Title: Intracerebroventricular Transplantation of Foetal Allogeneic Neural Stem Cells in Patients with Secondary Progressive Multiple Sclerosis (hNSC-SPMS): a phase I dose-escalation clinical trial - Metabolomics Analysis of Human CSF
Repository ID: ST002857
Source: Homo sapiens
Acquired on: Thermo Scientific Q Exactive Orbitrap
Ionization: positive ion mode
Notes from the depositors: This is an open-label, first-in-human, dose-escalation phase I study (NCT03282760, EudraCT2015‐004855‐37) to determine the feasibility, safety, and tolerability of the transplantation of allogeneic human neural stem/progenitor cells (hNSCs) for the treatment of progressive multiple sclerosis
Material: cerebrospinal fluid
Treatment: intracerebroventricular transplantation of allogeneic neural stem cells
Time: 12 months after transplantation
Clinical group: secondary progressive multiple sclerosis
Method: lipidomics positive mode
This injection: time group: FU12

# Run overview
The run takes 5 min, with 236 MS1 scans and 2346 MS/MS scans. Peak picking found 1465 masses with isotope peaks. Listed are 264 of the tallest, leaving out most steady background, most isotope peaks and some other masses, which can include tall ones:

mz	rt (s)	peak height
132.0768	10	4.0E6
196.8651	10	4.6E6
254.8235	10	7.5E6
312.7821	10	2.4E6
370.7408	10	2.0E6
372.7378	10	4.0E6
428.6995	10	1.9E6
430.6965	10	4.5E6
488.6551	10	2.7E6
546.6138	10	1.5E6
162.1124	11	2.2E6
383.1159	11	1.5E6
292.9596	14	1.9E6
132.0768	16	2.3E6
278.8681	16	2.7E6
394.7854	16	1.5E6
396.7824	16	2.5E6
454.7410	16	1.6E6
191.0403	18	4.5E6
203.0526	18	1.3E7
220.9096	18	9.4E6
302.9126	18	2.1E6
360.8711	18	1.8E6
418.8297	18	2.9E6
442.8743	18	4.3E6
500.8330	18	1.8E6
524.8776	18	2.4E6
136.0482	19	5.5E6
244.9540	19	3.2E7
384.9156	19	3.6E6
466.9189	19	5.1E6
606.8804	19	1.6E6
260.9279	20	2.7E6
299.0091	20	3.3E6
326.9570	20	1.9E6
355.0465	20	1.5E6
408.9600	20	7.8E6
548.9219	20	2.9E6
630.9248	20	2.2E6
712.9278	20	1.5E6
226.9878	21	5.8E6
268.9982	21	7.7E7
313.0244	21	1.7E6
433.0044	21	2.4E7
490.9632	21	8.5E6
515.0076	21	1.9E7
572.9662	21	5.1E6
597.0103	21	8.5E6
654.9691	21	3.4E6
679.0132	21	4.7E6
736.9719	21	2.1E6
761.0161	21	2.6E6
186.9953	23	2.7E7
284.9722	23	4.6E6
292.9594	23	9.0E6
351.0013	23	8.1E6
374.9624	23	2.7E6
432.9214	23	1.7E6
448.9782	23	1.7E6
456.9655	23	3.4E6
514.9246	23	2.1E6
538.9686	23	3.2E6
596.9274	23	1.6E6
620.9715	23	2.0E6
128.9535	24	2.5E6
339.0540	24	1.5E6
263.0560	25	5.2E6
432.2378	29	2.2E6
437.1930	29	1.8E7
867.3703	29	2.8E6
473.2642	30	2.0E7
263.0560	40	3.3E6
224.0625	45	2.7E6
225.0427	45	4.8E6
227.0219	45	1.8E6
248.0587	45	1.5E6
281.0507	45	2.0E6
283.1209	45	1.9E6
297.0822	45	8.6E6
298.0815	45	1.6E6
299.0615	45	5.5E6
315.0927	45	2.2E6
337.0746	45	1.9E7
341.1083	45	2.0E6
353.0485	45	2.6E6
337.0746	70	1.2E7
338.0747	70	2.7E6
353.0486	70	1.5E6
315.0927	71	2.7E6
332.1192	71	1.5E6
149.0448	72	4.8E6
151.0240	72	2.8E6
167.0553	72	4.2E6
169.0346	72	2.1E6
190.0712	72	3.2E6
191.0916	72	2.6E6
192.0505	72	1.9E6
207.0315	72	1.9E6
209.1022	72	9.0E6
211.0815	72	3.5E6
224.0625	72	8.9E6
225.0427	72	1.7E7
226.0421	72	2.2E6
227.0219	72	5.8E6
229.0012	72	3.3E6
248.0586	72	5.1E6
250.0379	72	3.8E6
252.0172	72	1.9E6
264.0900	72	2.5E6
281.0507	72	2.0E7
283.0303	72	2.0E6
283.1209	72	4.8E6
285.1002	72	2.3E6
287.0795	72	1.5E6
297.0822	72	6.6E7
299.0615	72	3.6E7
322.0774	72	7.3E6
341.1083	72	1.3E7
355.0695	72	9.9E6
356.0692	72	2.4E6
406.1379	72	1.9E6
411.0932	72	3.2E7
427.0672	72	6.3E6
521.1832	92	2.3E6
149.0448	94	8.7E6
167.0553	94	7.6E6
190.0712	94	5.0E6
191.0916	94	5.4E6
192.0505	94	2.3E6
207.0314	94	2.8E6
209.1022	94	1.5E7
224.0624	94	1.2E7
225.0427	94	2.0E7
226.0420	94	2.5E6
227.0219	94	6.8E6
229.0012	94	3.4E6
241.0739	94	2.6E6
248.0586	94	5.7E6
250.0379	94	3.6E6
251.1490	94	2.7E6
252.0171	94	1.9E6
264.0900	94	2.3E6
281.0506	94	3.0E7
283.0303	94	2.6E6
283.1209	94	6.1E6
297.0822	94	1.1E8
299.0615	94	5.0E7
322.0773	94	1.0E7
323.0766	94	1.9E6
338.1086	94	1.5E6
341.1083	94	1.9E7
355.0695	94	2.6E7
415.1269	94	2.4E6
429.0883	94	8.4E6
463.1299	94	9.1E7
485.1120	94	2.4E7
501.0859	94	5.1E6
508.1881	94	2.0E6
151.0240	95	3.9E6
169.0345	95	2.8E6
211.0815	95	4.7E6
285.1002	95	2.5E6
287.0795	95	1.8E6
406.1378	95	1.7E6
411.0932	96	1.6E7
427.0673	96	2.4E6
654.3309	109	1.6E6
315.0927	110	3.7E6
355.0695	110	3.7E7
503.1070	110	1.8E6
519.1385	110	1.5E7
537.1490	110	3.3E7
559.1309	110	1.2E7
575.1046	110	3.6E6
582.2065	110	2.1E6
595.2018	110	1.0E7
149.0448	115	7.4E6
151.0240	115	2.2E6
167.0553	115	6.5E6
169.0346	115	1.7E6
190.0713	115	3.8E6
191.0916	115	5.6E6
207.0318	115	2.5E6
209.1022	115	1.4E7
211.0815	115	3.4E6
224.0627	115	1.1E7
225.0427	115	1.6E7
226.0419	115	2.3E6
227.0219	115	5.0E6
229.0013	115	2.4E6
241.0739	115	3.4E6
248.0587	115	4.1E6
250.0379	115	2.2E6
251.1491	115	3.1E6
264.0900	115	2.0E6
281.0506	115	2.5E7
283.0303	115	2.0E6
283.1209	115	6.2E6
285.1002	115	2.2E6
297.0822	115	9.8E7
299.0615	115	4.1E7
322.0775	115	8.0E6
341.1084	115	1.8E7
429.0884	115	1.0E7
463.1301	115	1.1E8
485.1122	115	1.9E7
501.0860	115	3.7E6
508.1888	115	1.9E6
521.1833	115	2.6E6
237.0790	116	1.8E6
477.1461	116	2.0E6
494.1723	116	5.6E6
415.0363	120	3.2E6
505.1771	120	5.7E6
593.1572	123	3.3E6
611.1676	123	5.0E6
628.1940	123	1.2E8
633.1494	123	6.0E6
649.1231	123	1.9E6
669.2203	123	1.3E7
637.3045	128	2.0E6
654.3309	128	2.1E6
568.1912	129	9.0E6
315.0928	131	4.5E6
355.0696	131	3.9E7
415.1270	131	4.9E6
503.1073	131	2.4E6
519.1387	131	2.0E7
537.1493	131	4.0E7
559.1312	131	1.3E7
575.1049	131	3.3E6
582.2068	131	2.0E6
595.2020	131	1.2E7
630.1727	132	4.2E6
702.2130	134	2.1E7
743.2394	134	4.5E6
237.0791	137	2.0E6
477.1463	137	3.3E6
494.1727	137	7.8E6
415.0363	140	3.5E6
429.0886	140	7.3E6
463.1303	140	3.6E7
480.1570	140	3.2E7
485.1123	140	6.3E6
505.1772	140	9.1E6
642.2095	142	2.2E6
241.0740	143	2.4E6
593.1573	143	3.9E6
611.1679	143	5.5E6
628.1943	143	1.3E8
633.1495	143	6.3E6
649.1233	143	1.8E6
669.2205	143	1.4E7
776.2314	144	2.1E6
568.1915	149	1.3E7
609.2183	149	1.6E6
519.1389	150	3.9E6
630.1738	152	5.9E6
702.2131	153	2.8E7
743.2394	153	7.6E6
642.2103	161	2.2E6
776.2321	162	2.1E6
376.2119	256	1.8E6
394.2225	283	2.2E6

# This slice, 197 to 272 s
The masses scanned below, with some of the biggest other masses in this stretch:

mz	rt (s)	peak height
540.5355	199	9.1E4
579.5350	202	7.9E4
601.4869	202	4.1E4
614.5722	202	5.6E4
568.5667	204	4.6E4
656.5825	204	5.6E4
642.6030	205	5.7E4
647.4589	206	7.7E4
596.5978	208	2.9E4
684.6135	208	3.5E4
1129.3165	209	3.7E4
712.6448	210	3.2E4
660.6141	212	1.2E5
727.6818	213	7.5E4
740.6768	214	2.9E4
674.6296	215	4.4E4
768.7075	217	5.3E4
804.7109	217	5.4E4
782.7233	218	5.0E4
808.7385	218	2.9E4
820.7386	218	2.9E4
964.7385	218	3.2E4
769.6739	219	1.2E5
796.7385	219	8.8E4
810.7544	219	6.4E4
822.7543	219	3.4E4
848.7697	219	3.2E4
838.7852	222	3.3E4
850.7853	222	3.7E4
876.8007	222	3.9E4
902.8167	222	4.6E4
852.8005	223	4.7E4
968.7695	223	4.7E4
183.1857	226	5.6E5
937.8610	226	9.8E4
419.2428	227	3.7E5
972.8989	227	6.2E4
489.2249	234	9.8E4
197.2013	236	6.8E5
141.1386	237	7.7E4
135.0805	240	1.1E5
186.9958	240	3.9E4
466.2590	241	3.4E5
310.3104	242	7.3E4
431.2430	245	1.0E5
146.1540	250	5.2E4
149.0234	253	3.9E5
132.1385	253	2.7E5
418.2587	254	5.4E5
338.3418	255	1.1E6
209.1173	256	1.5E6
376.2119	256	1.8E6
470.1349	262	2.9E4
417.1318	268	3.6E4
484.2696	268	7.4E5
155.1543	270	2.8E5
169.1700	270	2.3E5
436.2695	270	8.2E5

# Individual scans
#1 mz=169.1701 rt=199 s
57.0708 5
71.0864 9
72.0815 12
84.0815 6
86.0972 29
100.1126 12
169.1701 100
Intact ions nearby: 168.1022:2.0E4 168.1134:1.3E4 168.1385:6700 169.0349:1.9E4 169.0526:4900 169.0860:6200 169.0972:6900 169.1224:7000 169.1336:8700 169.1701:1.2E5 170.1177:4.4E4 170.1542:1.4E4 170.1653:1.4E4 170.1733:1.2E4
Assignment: The ion is C10H21N2+.
Assigned peaks: m/z 57.0708 C4H9+; m/z 71.0864 C5H11+ (loss of C5H10N2); m/z 72.0815 C4H10N+ (loss of C6H11N); m/z 84.0815 C5H10N+ (loss of C5H11N); m/z 86.0972 C5H12N+ (loss of C5H9N); m/z 100.1126 C6H14N+ (loss of C4H7N); m/z 169.1701 precursor

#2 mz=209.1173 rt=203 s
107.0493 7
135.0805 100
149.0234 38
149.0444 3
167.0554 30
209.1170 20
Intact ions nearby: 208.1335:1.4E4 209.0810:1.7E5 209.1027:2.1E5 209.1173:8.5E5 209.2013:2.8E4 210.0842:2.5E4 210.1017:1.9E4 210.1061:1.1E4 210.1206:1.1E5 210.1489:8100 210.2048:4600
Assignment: The ion is C12H17O3+. Possibly formed in the source.
Assigned peaks: m/z 107.0493 C7H7O+; m/z 135.0805 C9H11O+ (loss of C3H6O2); m/z 209.1170 precursor

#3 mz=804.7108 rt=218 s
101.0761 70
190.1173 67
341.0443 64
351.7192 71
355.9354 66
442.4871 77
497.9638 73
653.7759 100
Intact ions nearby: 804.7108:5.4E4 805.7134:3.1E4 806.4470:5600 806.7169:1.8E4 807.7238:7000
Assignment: Best ion formula, uncertain: C48H95NNaO6+. This ion alone may not settle the call. Much of the strong signal is not assigned to this ion.

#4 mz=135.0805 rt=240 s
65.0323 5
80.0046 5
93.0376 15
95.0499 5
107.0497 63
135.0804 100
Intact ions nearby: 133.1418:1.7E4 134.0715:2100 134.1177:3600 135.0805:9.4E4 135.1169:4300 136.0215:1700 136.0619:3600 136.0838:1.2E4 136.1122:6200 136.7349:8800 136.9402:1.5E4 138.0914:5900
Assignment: The ion is C9H11O+.
Ranked candidates: 1-phenoxypropan-2-ol, CC(O)COc1ccccc1 as [M+H-H2O]+, p=0.15; anol, CC=Cc1ccc(O)cc1 as [M+H]+, p=0.05; other, p=0.80
Assigned peaks: m/z 95.0499 C6H7O+ (loss of C3H4); m/z 107.0497 C7H7O+ (loss of C2H4); m/z 135.0804 precursor

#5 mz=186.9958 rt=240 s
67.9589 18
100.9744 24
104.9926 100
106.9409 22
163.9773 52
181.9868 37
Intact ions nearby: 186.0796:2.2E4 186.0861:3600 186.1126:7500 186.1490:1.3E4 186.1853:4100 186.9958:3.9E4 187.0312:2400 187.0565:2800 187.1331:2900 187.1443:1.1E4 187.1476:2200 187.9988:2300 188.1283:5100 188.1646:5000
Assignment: Likely inorganic or metal-containing ion.

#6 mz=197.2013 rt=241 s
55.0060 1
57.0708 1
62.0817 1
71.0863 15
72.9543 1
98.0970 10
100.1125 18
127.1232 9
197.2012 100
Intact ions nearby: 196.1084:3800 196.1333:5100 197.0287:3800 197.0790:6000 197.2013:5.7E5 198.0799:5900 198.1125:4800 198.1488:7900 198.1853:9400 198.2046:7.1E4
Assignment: The ion is C12H25N2+.
Assigned peaks: m/z 57.0708 C4H9+; m/z 71.0863 C5H11+; m/z 98.0970 C6H12N+ (loss of C6H13N); m/z 100.1125 C6H14N+ (loss of C6H11N); m/z 127.1232 C7H15N2+ (loss of C5H10); m/z 197.2012 precursor

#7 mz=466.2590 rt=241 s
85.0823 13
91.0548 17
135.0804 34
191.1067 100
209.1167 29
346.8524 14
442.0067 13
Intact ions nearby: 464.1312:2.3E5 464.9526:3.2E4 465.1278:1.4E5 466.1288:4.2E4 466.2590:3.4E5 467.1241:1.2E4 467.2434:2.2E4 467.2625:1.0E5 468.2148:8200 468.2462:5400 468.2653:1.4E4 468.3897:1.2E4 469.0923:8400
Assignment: C28H36NO5+; most likely C28H32O5 as [M+NH4]+. No structure assigned.
Ranked candidates for C28H32O5 [M+NH4]+: CC(C)(c1ccc(OCC(O)COCc2ccccc2)cc1)c1ccc(OCC2CO2)cc1 (in silico), p=0.19; other, p=0.81
Assigned peaks: m/z 91.0548 C7H7+; m/z 135.0804 C9H11O+; m/z 191.1067 C12H15O2+

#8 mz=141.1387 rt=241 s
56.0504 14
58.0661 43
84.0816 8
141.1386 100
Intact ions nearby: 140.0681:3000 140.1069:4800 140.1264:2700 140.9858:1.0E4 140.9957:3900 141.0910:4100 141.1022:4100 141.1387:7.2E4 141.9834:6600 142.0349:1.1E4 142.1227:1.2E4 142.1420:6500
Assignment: The ion is C8H17N2+.
Assigned peaks: m/z 56.0504 C3H6N+ (loss of C5H11N); m/z 58.0661 C3H8N+ (loss of C5H9N); m/z 84.0816 C5H10N+ (loss of C3H7N); m/z 141.1386 precursor

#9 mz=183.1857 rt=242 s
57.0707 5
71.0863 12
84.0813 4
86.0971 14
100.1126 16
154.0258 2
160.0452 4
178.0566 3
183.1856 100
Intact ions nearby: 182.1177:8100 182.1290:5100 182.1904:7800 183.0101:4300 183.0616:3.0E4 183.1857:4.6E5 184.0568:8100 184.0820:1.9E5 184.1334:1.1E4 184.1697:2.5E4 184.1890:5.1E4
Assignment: The ion is C11H23N2+.
Assigned peaks: m/z 57.0707 C4H9+; m/z 71.0863 C5H11+; m/z 84.0813 C5H10N+ (loss of C6H13N); m/z 86.0971 C5H12N+ (loss of C6H11N); m/z 100.1126 C6H14N+ (loss of C5H9N); m/z 183.1856 precursor

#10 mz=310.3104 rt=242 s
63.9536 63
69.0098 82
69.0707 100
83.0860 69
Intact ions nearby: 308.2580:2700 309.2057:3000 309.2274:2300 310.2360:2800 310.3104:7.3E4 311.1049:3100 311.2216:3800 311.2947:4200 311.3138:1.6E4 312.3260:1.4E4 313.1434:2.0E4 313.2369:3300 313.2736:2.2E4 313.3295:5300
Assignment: The ion is C20H40NO+.
Assigned peaks: m/z 69.0707 C5H9+; m/z 83.0860 C6H11+

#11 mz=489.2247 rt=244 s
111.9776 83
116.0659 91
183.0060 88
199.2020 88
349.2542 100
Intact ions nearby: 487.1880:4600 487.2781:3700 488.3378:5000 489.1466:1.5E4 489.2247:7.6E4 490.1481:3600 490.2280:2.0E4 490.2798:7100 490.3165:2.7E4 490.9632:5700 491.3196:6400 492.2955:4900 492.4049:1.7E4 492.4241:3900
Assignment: C28H34NaO6+; most likely C28H34O6 as [M+Na]+. No structure assigned. Likely class: Benzene and substituted derivatives. This ion alone may not settle the call.
Assigned peaks: m/z 349.2542 C25H33O+

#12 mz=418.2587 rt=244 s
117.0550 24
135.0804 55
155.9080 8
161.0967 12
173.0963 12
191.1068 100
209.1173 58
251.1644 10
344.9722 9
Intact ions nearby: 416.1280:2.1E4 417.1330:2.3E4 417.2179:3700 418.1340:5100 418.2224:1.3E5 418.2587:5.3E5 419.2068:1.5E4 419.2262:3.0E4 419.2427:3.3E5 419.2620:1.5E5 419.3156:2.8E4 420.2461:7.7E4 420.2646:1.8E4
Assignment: C24H36NO5+; most likely C24H32O5 as [M+NH4]+. No structure assigned. Likely class: Benzene and substituted derivatives.
Ranked candidates for C24H32O5 [M+NH4]+: CCCOCC(O)COc1ccc(C(C)(C)c2ccc(OCC3CO3)cc2)cc1, p=0.27; CC(C)OCC(O)COc1ccc(C(C)(C)c2ccc(OCC3CO3)cc2)cc1 (in silico), p=0.16; other, p=0.57
Assigned peaks: m/z 117.0550 C5H9O3+; m/z 135.0804 C9H11O+; m/z 161.0967 C11H13O+; m/z 173.0963 C12H13O+; m/z 191.1068 C12H15O2+; m/z 209.1173 C12H17O3+; m/z 251.1644 C15H23O3+

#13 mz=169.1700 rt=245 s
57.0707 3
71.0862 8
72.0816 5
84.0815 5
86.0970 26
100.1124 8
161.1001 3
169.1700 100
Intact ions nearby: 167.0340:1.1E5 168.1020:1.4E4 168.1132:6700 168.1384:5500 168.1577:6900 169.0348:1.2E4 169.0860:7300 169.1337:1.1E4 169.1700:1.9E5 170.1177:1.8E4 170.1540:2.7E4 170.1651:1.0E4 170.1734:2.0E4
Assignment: The ion is C10H21N2+.
Assigned peaks: m/z 57.0707 C4H9+; m/z 71.0862 C5H11+ (loss of C5H10N2); m/z 72.0816 C4H10N+ (loss of C6H11N); m/z 84.0815 C5H10N+ (loss of C5H11N); m/z 86.0970 C5H12N+ (loss of C5H9N); m/z 100.1124 C6H14N+ (loss of C4H7N); m/z 169.1700 precursor

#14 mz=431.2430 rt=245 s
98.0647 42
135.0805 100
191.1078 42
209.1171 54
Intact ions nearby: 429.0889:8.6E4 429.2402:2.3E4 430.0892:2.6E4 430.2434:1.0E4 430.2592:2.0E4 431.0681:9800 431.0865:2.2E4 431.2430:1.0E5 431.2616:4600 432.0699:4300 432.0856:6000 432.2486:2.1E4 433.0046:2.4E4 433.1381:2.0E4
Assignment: The ion is C25H35O6+.
Assigned peaks: m/z 135.0805 C9H11O+; m/z 191.1078 C12H15O2+; m/z 209.1171 C12H17O3+

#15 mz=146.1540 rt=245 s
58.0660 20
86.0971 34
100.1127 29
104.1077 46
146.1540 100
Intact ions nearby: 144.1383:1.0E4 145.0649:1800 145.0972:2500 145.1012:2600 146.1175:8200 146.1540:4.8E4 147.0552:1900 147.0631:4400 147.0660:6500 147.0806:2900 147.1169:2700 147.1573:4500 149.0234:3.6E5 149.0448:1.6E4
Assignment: C8H20NO+; most likely C8H19NO as [M+H]+. No structure assigned. Likely class: Organonitrogen compounds.
Ranked candidates for C8H19NO [M+H]+: N-ethyl-N-propylpropan-1-amine oxide, CCC[N+]([O-])(CC)CCC, p=0.31; CCCC[N+](C)([O-])CCC (in silico), p=0.06; other, p=0.63
Assigned peaks: m/z 58.0660 C3H8N+ (loss of C5H12O); m/z 86.0971 C5H12N+ (loss of C3H8O); m/z 100.1127 C6H14N+ (loss of C2H6O); m/z 104.1077 C5H14NO+ (loss of C3H6); m/z 146.1540 precursor

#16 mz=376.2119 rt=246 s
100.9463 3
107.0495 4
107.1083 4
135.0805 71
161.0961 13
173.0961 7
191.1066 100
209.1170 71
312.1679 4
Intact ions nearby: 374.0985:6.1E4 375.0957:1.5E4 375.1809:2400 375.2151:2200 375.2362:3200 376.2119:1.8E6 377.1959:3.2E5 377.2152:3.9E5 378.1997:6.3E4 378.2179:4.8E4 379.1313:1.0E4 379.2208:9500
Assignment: [M+NH4]+ of Bisphenol A (2,3-dihydroxypropyl) glycidyl ether (C21H26O5); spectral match. CC(C)(c1ccc(OCC(O)CO)cc1)c1ccc(OCC2CO2)cc1.
Assigned peaks: m/z 135.0805 C9H11O+; m/z 161.0961 C11H13O+; m/z 173.0961 C12H13O+; m/z 191.1066 C12H15O2+ (*C(C)(C)c1ccc(OCC2CO2)cc1); m/z 209.1170 C12H17O3+ (*C(C)(C)c1ccc(OCC(O)CO)cc1)

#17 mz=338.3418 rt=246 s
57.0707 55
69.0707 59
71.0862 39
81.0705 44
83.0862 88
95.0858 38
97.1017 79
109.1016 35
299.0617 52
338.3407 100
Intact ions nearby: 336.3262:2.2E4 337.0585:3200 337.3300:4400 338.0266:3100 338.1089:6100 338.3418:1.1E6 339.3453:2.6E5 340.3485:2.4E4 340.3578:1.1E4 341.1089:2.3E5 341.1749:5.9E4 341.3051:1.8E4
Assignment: C22H43NO, seen as [M+H]+: FA 22:1 amide.
Assigned peaks: m/z 57.0707 C4H9+; m/z 69.0707 C5H9+; m/z 71.0862 C5H11+; m/z 81.0705 C6H9+; m/z 83.0862 C6H11+; m/z 95.0858 C7H11+; m/z 97.1017 C7H13+; m/z 109.1016 C8H13+; m/z 338.3407 precursor

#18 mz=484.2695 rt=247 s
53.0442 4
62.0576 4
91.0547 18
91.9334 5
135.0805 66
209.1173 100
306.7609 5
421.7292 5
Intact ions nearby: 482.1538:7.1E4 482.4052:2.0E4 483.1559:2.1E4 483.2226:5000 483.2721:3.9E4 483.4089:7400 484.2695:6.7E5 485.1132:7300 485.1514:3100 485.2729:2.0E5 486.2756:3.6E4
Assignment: C28H38NO6+; most likely C28H34O6 as [M+NH4]+. No structure assigned.
Ranked candidates for C28H34O6 [M+NH4]+: CC(C)(c1ccc(OCC(O)CO)cc1)c1ccc(OCC(O)COCc2ccccc2)cc1 (in silico), p=0.22; other, p=0.78
Assigned peaks: m/z 91.0547 C7H7+; m/z 135.0805 C9H11O+; m/z 209.1173 C12H17O3+

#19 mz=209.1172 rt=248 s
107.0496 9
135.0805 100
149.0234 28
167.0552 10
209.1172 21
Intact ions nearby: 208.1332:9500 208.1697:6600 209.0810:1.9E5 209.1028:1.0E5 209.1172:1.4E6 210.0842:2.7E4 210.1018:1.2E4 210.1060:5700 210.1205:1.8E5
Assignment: Comes out with scan 16, whose fragments include this mass, so it may be a piece formed before the scan. Going by this scan only: The ion is C12H17O3+. Possibly formed in the source.
Assigned peaks: m/z 107.0496 C7H7O+; m/z 135.0805 C9H11O+ (loss of C3H6O2); m/z 209.1172 precursor

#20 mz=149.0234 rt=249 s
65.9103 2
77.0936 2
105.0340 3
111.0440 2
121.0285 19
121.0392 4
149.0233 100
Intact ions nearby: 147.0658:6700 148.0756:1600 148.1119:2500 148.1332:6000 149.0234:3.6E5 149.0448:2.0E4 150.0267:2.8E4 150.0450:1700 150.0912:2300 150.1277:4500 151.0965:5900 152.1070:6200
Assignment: The ion is C8H5O3+.
Assigned peaks: m/z 105.0340 C7H5O+ (loss of CO2); m/z 121.0285 C7H5O2+ (loss of CO); m/z 149.0233 precursor

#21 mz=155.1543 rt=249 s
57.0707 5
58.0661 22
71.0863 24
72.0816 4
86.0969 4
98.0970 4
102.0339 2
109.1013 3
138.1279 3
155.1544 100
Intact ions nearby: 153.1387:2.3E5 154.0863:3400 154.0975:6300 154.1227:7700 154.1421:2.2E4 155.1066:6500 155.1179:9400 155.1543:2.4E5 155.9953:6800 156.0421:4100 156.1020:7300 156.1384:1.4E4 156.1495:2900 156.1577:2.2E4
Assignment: C9H19N2+; most likely C9H18N2 as [M+H]+. No structure assigned.
Assigned peaks: m/z 57.0707 C4H9+ (loss of C5H10N2); m/z 58.0661 C3H8N+ (loss of C6H11N); m/z 71.0863 C5H11+ (loss of C4H8N2); m/z 72.0816 C4H10N+ (loss of C5H9N); m/z 86.0969 C5H12N+ (loss of C4H7N); m/z 98.0970 C6H12N+ (loss of C3H7N); m/z 109.1013 C8H13+ (loss of CH6N2); m/z 138.1279 C9H16N+ (loss of NH3); m/z 155.1544 precursor

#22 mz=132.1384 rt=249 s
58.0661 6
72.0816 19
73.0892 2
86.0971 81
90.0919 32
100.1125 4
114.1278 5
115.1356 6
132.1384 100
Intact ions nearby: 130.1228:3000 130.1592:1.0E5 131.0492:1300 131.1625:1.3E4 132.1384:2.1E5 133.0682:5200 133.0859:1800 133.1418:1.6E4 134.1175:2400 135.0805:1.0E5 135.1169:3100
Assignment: The ion is C7H18NO+. Likely class: Organonitrogen compounds.
Assigned peaks: m/z 58.0661 C3H8N+ (loss of C4H10O); m/z 72.0816 C4H10N+ (loss of C3H8O); m/z 86.0971 C5H12N+ (loss of C2H6O); m/z 90.0919 C4H12NO+ (loss of C3H6); m/z 100.1125 C6H14N+ (loss of CH4O); m/z 114.1278 C7H16N+ (loss of H2O); m/z 132.1384 precursor

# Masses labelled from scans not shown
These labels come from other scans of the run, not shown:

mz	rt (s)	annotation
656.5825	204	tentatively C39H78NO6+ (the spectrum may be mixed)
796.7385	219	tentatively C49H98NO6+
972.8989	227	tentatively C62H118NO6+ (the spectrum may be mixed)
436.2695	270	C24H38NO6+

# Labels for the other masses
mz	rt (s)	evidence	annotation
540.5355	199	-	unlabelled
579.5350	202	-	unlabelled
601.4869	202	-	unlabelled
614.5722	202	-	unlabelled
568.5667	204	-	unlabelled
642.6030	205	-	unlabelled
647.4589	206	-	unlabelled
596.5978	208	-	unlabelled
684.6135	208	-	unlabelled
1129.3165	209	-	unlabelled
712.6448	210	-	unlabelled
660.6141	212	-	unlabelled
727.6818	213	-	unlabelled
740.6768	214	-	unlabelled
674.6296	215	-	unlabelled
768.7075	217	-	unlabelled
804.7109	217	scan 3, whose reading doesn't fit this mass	unlabelled
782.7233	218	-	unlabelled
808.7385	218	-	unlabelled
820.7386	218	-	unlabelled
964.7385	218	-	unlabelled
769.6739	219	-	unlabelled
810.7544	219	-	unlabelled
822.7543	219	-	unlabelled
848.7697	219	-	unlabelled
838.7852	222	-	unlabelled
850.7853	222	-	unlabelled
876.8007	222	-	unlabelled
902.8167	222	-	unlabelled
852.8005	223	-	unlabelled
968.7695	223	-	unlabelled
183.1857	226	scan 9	C11H23N2+
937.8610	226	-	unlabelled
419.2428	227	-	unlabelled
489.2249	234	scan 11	probably C28H34O6 [M+Na]+
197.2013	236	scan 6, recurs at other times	C12H25N2+ (perhaps background, or a peak's tail)
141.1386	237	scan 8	C8H17N2+
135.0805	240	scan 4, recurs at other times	C9H11O+ (perhaps background, or a peak's tail)
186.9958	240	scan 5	probably an inorganic or metal-containing ion
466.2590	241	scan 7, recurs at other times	probably C28H32O5 [M+NH4]+ (perhaps background, or a peak's tail)
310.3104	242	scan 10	C20H40NO+
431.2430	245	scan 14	C25H35O6+
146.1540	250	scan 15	probably C8H19NO [M+H]+
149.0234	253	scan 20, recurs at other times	C8H5O3+ (perhaps background, or a peak's tail)
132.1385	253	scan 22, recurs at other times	C7H18NO+ (perhaps background, or a peak's tail)
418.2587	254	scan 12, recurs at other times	probably C24H32O5 [M+NH4]+ (perhaps background, or a peak's tail)
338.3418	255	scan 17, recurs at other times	putatively FA 22:1 amide, C22H43NO [M+H]+, usually a lab contaminant (perhaps background, or a peak's tail)
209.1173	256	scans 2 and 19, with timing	C12H17O3+, probably an in-source fragment of the molecule that gives 376.2119 (C21H26O5), usually a lab contaminant
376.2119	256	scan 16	putatively Bisphenol A (2,3-dihydroxypropyl) glycidyl ether, C21H26O5 [M+NH4]+, usually a lab contaminant
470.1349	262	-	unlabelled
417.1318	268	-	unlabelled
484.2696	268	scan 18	probably C28H34O6 [M+NH4]+
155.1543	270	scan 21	probably C9H18N2 [M+H]+
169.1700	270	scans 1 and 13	C10H21N2+

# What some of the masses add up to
- At 256 s, 2 masses probably come from one molecule, putatively Bisphenol A (2,3-dihydroxypropyl) glycidyl ether (C21H26O5), usually a lab contaminant: 376.2119 [M+NH4]+ and 209.1173 fragment.